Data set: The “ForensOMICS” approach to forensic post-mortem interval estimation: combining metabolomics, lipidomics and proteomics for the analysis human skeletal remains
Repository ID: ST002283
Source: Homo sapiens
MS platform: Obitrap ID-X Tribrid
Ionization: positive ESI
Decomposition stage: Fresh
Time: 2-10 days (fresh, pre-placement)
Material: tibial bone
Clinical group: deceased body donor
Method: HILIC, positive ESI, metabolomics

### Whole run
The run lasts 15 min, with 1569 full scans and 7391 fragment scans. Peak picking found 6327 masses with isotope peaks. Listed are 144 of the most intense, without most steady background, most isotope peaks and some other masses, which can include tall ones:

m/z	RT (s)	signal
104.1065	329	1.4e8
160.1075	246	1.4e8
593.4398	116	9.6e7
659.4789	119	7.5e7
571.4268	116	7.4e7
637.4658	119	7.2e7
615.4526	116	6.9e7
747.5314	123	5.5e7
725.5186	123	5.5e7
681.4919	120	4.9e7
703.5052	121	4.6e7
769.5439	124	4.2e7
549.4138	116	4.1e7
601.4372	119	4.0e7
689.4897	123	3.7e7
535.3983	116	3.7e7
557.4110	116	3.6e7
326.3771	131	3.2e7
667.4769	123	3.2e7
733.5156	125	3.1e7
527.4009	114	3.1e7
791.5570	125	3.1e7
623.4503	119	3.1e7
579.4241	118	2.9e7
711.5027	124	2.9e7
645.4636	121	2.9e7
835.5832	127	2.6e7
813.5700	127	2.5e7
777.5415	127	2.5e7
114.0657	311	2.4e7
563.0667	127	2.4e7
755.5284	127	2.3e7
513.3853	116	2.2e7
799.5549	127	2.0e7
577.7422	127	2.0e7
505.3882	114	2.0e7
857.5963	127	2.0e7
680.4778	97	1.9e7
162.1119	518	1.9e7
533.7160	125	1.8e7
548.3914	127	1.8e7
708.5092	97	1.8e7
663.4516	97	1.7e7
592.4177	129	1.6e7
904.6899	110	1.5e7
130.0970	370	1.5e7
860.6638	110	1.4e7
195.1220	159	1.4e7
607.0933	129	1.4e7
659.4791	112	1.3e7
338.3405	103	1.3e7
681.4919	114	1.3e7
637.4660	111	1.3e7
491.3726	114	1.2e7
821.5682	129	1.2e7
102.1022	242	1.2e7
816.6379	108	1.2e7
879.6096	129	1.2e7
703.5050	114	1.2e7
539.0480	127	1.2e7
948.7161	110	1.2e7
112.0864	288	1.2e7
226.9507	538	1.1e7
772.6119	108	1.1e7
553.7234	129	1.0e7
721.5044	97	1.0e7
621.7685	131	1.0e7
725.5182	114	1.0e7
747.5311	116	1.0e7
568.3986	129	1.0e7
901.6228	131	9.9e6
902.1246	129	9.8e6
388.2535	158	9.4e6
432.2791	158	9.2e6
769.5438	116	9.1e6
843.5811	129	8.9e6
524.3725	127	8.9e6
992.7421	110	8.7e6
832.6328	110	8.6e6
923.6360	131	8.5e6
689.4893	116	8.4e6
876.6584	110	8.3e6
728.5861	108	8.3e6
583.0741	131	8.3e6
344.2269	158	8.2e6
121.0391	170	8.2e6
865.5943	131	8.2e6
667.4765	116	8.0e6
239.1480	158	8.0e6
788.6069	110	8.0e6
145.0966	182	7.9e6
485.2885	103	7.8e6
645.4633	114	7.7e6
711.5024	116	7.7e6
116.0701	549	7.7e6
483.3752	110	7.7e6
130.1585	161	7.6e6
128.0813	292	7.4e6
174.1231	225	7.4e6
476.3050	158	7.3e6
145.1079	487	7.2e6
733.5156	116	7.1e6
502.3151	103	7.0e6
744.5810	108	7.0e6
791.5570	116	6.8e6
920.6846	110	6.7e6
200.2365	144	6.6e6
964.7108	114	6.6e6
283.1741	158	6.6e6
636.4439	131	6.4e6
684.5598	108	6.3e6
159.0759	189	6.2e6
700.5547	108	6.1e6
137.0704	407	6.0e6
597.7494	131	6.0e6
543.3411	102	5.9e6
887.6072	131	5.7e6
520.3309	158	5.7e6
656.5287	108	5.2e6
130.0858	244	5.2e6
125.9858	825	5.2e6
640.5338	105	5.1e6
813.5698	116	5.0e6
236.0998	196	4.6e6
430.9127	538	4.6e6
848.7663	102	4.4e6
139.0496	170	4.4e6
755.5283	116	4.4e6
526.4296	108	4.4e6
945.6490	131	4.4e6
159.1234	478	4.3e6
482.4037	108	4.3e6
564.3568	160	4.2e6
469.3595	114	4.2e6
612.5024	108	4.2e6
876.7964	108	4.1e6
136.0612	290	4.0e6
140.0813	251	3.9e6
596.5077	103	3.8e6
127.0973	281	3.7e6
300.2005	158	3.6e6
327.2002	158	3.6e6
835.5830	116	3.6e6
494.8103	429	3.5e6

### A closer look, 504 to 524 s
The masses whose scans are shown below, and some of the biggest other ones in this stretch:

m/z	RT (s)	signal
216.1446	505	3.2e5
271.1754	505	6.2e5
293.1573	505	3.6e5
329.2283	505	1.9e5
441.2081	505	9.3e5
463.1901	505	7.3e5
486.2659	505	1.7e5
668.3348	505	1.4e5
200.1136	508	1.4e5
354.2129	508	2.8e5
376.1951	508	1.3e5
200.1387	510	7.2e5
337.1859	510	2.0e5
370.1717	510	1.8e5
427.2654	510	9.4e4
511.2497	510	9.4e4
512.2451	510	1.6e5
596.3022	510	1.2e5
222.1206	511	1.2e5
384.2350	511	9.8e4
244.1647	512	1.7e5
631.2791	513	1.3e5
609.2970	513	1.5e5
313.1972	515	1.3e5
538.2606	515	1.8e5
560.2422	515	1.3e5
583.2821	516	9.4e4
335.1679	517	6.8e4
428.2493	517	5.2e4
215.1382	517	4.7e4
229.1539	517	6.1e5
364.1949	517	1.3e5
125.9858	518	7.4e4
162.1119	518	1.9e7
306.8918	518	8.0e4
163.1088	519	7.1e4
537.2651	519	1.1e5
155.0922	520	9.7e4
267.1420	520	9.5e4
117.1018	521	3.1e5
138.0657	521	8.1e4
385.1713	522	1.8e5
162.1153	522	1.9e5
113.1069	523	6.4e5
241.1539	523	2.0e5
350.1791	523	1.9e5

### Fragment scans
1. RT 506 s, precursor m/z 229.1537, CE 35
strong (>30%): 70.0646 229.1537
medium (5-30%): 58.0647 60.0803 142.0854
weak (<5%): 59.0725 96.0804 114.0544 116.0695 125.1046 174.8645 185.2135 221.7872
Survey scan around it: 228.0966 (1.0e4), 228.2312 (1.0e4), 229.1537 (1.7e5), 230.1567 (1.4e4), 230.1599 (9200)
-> [M]+ of C11H21N2O3; best candidate, uncertain: Tmap, CC(C(=O)N1CCCC1C(=O)[O-])[N+](C)(C)C. Confidence 0.68. Class: Carboxylic acids and derivatives.
Peaks:
58.0647 C3H8N+ loss of C8H13NO3
60.0803 C3H10N+ loss of C8H11NO3
70.0646 C4H8N+ loss of C7H13NO3
96.0804 C6H10N+ loss of C5H11NO3
114.0544 C5H8NO2+ loss of C6H13NO
116.0695 C5H10NO2+ loss of C6H11NO
142.0854 C7H12NO2+ loss of C4H9NO
229.1537 C11H21N2O3+ precursor
Candidates for C11H20N2O3 [M]+, with the chance of each:
Tmap, CC(C(=O)N1CCCC1C(=O)[O-])[N+](C)(C)C 0.68
not listed 0.32

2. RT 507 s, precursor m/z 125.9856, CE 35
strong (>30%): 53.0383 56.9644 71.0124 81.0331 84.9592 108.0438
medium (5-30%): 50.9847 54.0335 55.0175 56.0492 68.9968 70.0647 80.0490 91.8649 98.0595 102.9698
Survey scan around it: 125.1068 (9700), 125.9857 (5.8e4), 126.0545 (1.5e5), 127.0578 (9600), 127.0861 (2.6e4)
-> Formula: undetermined. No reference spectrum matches. The spectrum may be mixed.

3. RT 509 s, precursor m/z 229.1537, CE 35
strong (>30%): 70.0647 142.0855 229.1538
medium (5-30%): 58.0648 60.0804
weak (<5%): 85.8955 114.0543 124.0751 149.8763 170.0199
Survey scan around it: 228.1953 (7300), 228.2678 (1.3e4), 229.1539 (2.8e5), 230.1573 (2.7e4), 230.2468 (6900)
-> [M]+ of C11H21N2O3; best candidate, uncertain: Tmap, CC(C(=O)N1CCCC1C(=O)[O-])[N+](C)(C)C. Confidence 0.70. Class: Carboxylic acids and derivatives.
Peaks:
58.0648 C3H8N+ loss of C8H13NO3
60.0804 C3H10N+ loss of C8H11NO3
70.0647 C4H8N+ loss of C7H13NO3
114.0543 C5H8NO2+ loss of C6H13NO
124.0751 C7H10NO+ loss of C4H11NO2
142.0855 C7H12NO2+ loss of C4H9NO
229.1538 C11H21N2O3+ precursor
Candidates for C11H20N2O3 [M]+, with the chance of each:
Tmap, CC(C(=O)N1CCCC1C(=O)[O-])[N+](C)(C)C 0.70
not listed 0.30

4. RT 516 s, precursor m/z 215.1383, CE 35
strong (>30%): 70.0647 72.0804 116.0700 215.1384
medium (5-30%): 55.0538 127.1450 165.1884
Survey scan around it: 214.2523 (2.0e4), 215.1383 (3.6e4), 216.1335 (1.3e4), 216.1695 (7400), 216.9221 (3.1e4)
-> Likely Valylproline, CC(C)C(N)C(=O)N1CCCC1C(=O)O or a close isomer (C10H18N2O3, [M+H]+). Confidence 0.74. Class: Carboxylic acids and derivatives.
Peaks:
55.0538 C4H7+ loss of C6H12N2O3
70.0647 C4H8N+ loss of C6H11NO3
72.0804 C4H10N+ loss of C6H9NO3
116.0700 C5H10NO2+ loss of C5H9NO
215.1384 C10H19N2O3+ precursor

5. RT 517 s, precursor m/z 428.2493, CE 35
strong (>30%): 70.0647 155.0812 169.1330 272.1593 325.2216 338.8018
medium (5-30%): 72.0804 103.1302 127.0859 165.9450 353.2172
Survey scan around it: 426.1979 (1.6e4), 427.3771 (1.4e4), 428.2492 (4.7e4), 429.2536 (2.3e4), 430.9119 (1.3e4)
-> Mass differences fit C2H5NO2 to 353.2172. Formula: undetermined. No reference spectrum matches.

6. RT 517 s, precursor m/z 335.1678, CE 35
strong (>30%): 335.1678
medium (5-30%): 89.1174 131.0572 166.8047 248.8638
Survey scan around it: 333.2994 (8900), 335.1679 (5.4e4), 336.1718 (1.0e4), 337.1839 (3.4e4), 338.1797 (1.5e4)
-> Composition C14H24N4NaO4+; not identified further. Another ion of the same compound would help confirm this.

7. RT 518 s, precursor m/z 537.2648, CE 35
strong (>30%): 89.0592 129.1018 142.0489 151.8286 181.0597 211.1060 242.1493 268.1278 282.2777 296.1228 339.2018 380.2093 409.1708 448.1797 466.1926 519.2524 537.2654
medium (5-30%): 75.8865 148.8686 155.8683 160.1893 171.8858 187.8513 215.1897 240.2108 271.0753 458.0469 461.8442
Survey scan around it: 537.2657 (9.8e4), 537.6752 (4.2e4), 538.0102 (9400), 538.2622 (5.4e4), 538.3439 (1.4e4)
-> Mass differences fit H2O to 519.2524. Formula: undetermined. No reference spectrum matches.

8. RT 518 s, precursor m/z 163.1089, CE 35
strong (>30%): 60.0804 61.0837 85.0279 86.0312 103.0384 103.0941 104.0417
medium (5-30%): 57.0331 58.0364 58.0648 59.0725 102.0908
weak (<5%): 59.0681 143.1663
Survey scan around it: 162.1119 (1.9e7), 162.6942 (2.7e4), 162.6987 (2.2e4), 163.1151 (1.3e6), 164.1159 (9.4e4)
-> Formula: undetermined. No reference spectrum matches. The spectrum may be mixed.

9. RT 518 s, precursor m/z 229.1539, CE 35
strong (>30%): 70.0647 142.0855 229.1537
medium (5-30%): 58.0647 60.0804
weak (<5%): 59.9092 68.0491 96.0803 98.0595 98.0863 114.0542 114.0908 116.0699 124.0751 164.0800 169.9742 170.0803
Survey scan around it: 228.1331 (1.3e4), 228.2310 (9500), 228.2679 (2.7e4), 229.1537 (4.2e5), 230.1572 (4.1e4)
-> [M]+ of C11H21N2O3; best candidate, uncertain: Tmap, CC(C(=O)N1CCCC1C(=O)[O-])[N+](C)(C)C. Confidence 0.70.
Peaks:
58.0647 C3H8N+ loss of C8H13NO3
60.0804 C3H10N+ loss of C8H11NO3
68.0491 C4H6N+ loss of C7H15NO3
70.0647 C4H8N+ loss of C7H13NO3
96.0803 C6H10N+ loss of C5H11NO3
114.0542 C5H8NO2+ loss of C6H13NO
114.0908 C6H12NO+ loss of C5H9NO2
124.0751 C7H10NO+ loss of C4H11NO2
142.0855 C7H12NO2+ loss of C4H9NO
170.0803 C8H12NO3+ loss of C3H9N
229.1537 C11H21N2O3+ precursor
Candidates for C11H20N2O3 [M]+, with the chance of each:
Tmap, CC(C(=O)N1CCCC1C(=O)[O-])[N+](C)(C)C 0.70
not listed 0.30

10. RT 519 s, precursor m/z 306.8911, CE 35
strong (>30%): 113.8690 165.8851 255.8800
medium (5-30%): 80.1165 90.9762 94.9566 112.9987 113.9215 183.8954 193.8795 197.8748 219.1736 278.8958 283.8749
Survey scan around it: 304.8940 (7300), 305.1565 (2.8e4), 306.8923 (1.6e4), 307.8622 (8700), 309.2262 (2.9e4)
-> Likely inorganic or metal-containing ion. Confidence 0.80.

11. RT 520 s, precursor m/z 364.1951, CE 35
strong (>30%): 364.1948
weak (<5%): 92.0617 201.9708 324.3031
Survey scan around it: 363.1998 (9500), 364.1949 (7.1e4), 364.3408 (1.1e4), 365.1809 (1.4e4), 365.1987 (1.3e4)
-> Composition C15H27N5NaO4+; not identified further. Another ion of the same compound would help confirm this.

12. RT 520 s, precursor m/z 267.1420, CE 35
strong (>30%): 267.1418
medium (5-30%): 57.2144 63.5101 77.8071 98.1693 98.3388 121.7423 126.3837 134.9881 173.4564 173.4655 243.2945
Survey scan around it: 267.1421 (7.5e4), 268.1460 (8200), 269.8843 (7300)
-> Composition C10H20N4NaO3+; not identified further. Another ion of the same compound would help confirm this.

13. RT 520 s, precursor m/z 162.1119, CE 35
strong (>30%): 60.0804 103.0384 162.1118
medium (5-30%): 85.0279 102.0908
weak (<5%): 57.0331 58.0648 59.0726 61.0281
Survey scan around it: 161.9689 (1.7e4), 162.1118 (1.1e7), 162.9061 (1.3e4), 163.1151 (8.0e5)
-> Composition C7H16NO3+; not identified further. Confidence 1.00. Class: Organonitrogen compounds.
Peaks:
57.0331 C3H5O+ loss of C4H11NO2
58.0648 C3H8N+ loss of C4H8O3
60.0804 C3H10N+ loss of C4H6O3
85.0279 C4H5O2+
102.0908 C5H12NO+ loss of C2H4O2
103.0384 C4H7O3+ loss of C3H9N
162.1118 C7H16NO3+ precursor

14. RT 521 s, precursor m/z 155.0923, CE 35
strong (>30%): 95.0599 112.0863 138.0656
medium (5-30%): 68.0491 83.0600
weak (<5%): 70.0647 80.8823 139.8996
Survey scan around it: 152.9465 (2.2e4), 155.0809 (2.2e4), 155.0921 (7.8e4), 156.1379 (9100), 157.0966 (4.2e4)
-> C6H11N4O+; most likely C6H10N4O as [M+H]+. No structure assigned. Confidence 1.00.
Peaks:
68.0491 C4H6N+ loss of C2H5N3O
83.0600 C4H7N2+ loss of C2H4N2O
95.0599 C5H7N2+ loss of CH4N2O
112.0863 C5H10N3+ loss of HNCO
138.0656 C6H8N3O+ loss of NH3
Candidates for C6H10N4O [M+H]+, with the chance of each:
2-(1H-imidazol-5-yl)ethylurea, NC(=O)NCCc1cnc[nH]1 0.48
2-(1H-imidazol-2-yl)ethylurea, NC(=O)NCCc1ncc[nH]1 0.04
not listed 0.48

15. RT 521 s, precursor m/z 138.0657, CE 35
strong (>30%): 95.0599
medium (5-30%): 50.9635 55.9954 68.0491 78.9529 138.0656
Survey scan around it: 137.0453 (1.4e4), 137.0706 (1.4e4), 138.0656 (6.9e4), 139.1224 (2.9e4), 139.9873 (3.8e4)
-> Comes out with scan 14, and together they fit one molecule, C6H10N4O, as [M+H]+ there and [M+H-NH3]+ here. The ion is then C6H8N3O+.
Peaks:
68.0491 C4H6N+ loss of C2H2N2O
95.0599 C5H7N2+ loss of HNCO
138.0656 C6H8N3O+ precursor
Candidates for C6H7N3O [M+H]+, with the chance of each:
O=C1NCCc2cncn21 0.37
1,3-diazepine-1-carboxamide, NC(=O)N1C=CC=CN=C1 0.04
not listed 0.59

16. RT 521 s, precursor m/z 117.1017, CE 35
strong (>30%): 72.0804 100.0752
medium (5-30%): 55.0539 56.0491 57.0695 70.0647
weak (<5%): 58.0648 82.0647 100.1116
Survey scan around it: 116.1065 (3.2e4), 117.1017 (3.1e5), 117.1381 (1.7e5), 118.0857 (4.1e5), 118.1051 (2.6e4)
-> Composition C5H13N2O+; not identified further. A better scan would help confirm this. Confidence 0.98.
Peaks:
55.0539 C4H7+ loss of CH6N2O
56.0491 C3H6N+ loss of C2H7NO
57.0695 C4H9+ loss of CH4N2O
70.0647 C4H8N+ loss of CH5NO
72.0804 C4H10N+ loss of CH3NO
100.0752 C5H10NO+ loss of NH3
Candidates for C5H12N2O [M+H]+, with the chance of each:
N-(4-aminobutyl)formamide, NCCCCNC=O (in silico) 0.11
not listed 0.89

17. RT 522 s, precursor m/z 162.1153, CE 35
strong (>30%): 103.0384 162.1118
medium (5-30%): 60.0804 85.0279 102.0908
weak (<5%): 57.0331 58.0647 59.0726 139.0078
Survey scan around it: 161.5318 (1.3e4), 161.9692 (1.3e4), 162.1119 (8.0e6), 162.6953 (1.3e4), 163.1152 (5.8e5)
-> Formula: undetermined. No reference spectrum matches. The spectrum may be mixed.

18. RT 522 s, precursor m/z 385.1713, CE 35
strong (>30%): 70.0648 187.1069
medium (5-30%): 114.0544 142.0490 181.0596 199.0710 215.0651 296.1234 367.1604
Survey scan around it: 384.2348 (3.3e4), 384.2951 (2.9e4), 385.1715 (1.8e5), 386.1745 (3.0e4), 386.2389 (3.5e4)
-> Mass differences fit H2O to 367.1604. Ranked ion formulas (unconfirmed): C16H25N4O7+, score 0.14. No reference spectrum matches.

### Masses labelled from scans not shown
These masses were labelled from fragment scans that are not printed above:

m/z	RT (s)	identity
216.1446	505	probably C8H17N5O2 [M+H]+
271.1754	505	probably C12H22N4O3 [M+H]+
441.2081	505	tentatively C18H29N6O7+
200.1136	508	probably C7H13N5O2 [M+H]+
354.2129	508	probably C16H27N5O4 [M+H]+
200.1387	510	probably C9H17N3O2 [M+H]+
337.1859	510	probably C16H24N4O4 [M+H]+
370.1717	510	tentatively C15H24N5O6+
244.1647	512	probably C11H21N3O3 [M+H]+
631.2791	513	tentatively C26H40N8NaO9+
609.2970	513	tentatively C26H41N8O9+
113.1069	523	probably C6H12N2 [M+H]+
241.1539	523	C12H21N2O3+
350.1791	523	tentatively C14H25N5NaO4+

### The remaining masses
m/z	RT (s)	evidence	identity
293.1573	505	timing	probably [M+Na]+ of the molecule that gives 271.1754 (C12H22N4O3)
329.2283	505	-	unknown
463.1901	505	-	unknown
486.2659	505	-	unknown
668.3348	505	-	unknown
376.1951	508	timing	probably [M+Na]+ of the molecule that gives 354.2129 (C16H27N5O4)
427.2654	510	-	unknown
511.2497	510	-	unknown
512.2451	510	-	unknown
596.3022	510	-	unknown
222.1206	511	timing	probably [M+Na]+ of the molecule that gives 200.1387 (C9H17N3O2)
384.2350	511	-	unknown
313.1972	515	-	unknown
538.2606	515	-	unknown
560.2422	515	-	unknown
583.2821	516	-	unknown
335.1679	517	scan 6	probably C14H24N4NaO4+
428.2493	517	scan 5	unknown
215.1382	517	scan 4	likely Valylproline or an isomer, C10H18N2O3 [M+H]+
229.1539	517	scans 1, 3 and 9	tentatively Tmap, C11H21N2O3 [M]+
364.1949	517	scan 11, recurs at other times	probably C15H27N5NaO4+ (perhaps background, or a peak's tail)
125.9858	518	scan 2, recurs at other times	unknown (perhaps background, or a peak's tail)
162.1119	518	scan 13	C7H16NO3+
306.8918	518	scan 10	probably an inorganic or metal-containing ion
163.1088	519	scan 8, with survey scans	probably an isotope peak of 162.1119
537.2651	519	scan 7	unknown
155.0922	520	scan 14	probably C6H10N4O [M+H]+
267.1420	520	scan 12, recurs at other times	probably C10H20N4NaO3+ (perhaps background, or a peak's tail)
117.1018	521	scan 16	probably C5H13N2O+
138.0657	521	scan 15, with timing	probably [M+H-NH3]+ of the molecule that gives 155.0922 (C6H10N4O)
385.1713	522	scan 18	unknown
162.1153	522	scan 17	unknown

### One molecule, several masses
- At 505 s, 2 masses probably come from one molecule, C12H22N4O3: 271.1754 [M+H]+ and 293.1573 [M+Na]+.
- At 508 s, 2 masses probably come from one molecule, C16H27N5O4: 354.2129 [M+H]+ and 376.1951 [M+Na]+.
- At 510 s, 2 masses probably come from one molecule, C9H17N3O2: 200.1387 [M+H]+ and 222.1206 [M+Na]+.
- At 520 s, 2 masses probably come from one molecule, C6H10N4O: 155.0922 [M+H]+ and 138.0657 [M+H-NH3]+.